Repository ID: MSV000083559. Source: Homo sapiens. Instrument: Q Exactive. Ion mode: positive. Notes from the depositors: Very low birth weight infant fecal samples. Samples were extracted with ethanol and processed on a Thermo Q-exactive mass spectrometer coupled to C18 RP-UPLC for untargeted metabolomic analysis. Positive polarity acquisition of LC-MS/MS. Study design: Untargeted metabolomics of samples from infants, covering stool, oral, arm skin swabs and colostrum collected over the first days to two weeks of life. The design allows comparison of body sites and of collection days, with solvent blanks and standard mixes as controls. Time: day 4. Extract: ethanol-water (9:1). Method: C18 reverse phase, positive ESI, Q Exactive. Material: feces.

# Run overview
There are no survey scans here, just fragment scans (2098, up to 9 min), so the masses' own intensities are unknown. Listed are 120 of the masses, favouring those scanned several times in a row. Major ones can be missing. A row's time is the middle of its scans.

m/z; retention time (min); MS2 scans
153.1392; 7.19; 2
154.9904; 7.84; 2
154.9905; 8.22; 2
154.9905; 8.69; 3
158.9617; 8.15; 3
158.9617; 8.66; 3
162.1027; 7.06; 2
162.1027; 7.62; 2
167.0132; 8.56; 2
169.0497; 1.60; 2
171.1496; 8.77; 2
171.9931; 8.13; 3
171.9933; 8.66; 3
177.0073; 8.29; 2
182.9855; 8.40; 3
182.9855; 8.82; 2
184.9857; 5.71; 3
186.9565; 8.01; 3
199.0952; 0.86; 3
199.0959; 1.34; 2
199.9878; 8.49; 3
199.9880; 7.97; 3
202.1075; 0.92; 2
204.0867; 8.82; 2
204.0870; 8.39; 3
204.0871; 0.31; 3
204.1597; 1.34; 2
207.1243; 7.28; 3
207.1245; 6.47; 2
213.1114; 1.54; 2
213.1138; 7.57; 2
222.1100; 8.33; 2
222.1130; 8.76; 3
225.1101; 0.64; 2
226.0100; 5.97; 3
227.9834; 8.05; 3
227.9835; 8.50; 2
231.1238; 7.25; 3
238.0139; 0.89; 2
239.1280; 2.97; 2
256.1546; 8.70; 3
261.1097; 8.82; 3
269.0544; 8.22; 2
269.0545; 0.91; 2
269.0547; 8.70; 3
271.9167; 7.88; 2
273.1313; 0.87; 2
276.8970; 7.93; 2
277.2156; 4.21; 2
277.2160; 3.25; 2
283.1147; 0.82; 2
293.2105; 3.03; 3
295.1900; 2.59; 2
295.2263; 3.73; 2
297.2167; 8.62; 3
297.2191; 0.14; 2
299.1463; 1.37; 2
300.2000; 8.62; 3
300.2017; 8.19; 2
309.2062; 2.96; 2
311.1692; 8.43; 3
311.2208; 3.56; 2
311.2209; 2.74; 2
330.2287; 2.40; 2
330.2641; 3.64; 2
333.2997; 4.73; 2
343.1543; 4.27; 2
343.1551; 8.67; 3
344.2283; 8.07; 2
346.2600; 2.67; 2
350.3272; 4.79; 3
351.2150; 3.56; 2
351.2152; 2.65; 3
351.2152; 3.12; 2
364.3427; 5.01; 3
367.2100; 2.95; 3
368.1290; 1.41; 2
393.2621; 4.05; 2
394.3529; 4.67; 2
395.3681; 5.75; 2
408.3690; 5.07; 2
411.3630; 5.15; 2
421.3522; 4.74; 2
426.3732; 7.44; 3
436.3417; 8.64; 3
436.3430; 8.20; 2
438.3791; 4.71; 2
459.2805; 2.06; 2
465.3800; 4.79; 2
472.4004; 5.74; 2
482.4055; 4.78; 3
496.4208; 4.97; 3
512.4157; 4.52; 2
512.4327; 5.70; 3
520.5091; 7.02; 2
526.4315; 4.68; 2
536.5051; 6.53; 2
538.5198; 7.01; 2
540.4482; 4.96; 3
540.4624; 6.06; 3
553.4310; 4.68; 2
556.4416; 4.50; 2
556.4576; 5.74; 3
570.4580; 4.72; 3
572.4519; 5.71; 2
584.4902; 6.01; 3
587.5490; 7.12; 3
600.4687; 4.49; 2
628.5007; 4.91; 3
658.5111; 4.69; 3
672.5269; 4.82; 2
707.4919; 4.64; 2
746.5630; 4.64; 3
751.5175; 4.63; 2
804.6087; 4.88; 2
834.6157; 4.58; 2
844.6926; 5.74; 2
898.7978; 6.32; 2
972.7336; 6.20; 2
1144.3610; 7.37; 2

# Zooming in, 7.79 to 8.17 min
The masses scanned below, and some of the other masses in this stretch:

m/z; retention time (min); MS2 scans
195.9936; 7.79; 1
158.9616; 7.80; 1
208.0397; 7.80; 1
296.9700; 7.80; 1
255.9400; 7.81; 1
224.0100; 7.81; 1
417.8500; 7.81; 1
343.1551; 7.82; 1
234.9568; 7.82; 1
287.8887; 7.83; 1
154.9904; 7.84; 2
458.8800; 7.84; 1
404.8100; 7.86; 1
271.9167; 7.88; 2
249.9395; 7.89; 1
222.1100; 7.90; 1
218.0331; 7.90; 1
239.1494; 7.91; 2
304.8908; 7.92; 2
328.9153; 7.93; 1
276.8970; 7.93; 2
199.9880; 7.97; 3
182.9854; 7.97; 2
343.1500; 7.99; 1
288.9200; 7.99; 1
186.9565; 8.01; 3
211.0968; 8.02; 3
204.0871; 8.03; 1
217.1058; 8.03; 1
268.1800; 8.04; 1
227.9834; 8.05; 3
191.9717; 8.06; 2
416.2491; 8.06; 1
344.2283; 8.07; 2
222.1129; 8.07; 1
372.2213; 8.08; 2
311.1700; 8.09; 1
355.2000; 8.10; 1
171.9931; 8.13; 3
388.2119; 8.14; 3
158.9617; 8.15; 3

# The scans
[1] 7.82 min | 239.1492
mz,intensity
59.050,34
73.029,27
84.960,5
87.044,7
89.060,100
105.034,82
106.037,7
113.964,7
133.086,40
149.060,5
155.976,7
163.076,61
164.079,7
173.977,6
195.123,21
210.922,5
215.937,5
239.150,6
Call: Tentatively pentaethylene glycol, OCCOCCOCCOCCOCCO (C10H22O6, [M+H]+).
Candidates for C10H22O6 [M+H]+, with the chance of each: pentaethylene glycol, OCCOCCOCCOCCOCCO (57%); none of these (43%)
Peaks: m/z 59.050 C3H7O+; m/z 73.029 C3H5O2+; m/z 87.044 C4H7O2+; m/z 89.060 C4H9O2+; m/z 105.034 C7H5O+; m/z 133.086 C6H13O3+; m/z 195.123 C8H19O5+ (loss of C2H4O); m/z 239.150 C10H23O6+ precursor

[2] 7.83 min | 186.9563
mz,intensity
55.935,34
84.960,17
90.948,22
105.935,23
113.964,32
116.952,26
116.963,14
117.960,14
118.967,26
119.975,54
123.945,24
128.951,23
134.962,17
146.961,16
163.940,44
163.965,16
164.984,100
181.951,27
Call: Likely inorganic or metal-containing ion.

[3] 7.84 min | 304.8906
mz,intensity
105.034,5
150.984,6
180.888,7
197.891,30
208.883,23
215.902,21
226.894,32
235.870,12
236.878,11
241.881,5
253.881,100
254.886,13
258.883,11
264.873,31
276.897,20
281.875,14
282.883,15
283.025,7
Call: Likely inorganic or metal-containing ion.

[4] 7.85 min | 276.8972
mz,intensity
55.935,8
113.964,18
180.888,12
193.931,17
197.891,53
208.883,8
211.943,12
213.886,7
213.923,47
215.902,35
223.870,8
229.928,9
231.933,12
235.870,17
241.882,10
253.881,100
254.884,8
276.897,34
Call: Likely inorganic or metal-containing ion.

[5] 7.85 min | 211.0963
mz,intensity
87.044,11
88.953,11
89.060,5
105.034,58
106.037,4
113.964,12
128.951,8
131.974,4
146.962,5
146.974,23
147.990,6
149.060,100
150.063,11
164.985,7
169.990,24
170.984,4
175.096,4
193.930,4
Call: Likely formula C11H14O4 ([M+H]+, ion C11H15O4+).
Candidates for C11H14O4 [M+H]+, with the chance of each: 2-(2-Hydroxyethoxy)ethyl benzoate, O=C(OCCOCCO)c1ccccc1 (22%); none of these (78%)
Peaks: m/z 87.044 C4H7O2+; m/z 89.060 C4H9O2+; m/z 105.034 C7H5O+; m/z 149.060 C9H9O2+ (loss of C2H6O2)

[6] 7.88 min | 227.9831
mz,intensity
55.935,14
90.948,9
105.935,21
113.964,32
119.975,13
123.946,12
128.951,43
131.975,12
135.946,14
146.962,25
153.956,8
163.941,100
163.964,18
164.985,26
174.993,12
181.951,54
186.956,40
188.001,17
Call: Likely inorganic or metal-containing ion.

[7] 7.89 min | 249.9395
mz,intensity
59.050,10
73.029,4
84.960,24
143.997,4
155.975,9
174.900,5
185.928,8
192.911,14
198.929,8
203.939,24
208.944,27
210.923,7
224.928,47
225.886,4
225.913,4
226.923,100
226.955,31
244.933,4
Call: Likely inorganic or metal-containing ion.

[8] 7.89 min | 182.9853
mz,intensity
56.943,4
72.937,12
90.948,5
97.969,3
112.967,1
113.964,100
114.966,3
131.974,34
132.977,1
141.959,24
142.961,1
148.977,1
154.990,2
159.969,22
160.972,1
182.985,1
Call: Likely inorganic or metal-containing ion.

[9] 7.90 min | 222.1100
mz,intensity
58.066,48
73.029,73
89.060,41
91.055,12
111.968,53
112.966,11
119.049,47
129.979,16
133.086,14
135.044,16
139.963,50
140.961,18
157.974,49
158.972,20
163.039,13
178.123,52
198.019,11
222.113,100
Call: Likely formula C12H15NO3 ([M+H]+, ion C12H16NO3+).
Peaks: m/z 58.066 C3H8N+; m/z 73.029 C3H5O2+; m/z 91.055 C7H7+; m/z 119.049 C8H7O+; m/z 135.044 C8H7O2+ (loss of C4H9NO); m/z 163.039 C9H7O3+ (loss of C3H9N); m/z 178.123 C11H16NO+ (loss of CO2); m/z 222.113 C12H16NO3+ precursor

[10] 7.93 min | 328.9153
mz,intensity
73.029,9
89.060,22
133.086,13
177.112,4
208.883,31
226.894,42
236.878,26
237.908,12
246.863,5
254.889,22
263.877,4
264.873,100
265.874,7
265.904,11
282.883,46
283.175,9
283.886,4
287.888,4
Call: Likely inorganic or metal-containing ion.

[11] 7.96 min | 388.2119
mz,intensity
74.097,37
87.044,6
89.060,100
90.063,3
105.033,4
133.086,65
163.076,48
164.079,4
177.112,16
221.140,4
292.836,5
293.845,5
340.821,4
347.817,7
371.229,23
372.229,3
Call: Tentative composition C22H30NO5+.
Peaks: m/z 74.097 C4H12N+; m/z 87.044 C4H7O2+; m/z 163.076 C10H11O2+

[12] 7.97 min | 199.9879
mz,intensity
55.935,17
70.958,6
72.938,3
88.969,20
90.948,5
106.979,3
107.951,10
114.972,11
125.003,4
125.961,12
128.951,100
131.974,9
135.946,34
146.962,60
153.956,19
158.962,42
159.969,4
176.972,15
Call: Likely inorganic or metal-containing ion.

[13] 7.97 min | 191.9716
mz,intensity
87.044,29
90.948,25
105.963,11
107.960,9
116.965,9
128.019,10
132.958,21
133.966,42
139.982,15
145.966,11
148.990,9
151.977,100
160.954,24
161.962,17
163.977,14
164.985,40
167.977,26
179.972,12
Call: Likely inorganic or metal-containing ion.

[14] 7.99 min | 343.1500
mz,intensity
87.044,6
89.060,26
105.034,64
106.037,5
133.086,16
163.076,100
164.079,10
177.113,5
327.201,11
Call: Low-mass fragments fit 89.060 C4H9O2+, 87.044 C4H7O2+. Often a marker: 89.060 (polyethylene glycol unit); isomers are possible. Formula candidates: C15H23N2O7+, score 0.39. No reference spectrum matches.

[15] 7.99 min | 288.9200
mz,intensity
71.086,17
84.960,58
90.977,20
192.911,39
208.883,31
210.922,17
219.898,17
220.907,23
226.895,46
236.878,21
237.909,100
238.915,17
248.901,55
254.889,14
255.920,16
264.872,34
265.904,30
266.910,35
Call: Likely inorganic or metal-containing ion.

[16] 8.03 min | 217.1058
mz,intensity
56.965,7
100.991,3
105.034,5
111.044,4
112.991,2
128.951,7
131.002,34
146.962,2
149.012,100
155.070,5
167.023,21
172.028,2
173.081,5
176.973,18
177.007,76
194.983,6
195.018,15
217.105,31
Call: Tentative composition C9H14N4NaO+. This scan alone may not settle the call. Some main peaks are unassigned, so the spectrum may be mixed.

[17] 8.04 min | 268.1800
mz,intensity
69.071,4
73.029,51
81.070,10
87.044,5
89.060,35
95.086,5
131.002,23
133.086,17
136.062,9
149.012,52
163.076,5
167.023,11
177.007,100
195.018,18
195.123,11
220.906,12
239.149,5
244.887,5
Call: Low-mass fragments fit 95.086 C7H11+, 89.060 C4H9O2+, 81.070 C6H9+. Often a marker: 89.060 (polyethylene glycol unit); isomers are possible. Formula: undetermined. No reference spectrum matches.

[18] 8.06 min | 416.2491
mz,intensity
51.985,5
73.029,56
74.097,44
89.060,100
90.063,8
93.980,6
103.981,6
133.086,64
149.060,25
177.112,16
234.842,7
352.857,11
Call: Tentative composition C17H38NO10+.
Peaks: m/z 73.029 C3H5O2+; m/z 89.060 C4H9O2+; m/z 133.086 C6H13O3+; m/z 149.060 C9H9O2+; m/z 177.112 C8H17O4+

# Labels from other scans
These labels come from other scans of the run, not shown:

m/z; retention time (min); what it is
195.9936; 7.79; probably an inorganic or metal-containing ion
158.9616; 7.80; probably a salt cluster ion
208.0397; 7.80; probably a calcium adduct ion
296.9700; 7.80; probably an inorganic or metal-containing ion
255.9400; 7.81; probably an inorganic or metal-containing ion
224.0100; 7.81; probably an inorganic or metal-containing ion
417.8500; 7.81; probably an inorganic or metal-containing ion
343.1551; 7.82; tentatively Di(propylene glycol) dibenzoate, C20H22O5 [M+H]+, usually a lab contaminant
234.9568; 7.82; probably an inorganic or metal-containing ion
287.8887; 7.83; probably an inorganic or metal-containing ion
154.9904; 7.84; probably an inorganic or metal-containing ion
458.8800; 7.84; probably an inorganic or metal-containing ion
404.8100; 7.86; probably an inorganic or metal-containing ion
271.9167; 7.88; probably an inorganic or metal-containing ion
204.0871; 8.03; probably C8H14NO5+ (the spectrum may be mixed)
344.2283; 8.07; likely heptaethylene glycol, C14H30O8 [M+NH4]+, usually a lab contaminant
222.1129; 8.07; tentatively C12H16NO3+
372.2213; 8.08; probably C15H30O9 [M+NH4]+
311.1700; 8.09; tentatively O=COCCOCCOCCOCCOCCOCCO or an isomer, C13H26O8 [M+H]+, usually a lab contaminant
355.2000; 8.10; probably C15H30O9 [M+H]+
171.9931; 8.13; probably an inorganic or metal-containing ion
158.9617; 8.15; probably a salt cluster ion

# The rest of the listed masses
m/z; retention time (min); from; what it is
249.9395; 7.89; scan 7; probably an inorganic or metal-containing ion
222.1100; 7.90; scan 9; probably C12H15NO3 [M+H]+
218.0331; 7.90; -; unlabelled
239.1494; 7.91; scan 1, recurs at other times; tentatively pentaethylene glycol, C10H22O6 [M+H]+, usually a lab contaminant (perhaps background, or a peak's tail)
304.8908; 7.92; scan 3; probably an inorganic or metal-containing ion
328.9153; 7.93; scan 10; probably an inorganic or metal-containing ion
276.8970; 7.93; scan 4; probably an inorganic or metal-containing ion
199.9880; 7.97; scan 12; probably an inorganic or metal-containing ion
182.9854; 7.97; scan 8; probably an inorganic or metal-containing ion
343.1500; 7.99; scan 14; unlabelled
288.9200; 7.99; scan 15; probably an inorganic or metal-containing ion
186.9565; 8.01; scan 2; probably an inorganic or metal-containing ion
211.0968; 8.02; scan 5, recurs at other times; probably C11H14O4 [M+H]+ (perhaps background, or a peak's tail)
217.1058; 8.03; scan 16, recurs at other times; tentatively C9H14N4NaO+ (the spectrum may be mixed) (perhaps background, or a peak's tail)
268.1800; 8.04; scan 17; unlabelled
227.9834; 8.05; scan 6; probably an inorganic or metal-containing ion
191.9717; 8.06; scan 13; probably an inorganic or metal-containing ion
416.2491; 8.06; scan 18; tentatively C17H38NO10+
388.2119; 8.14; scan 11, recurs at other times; tentatively C22H30NO5+ (perhaps background, or a peak's tail)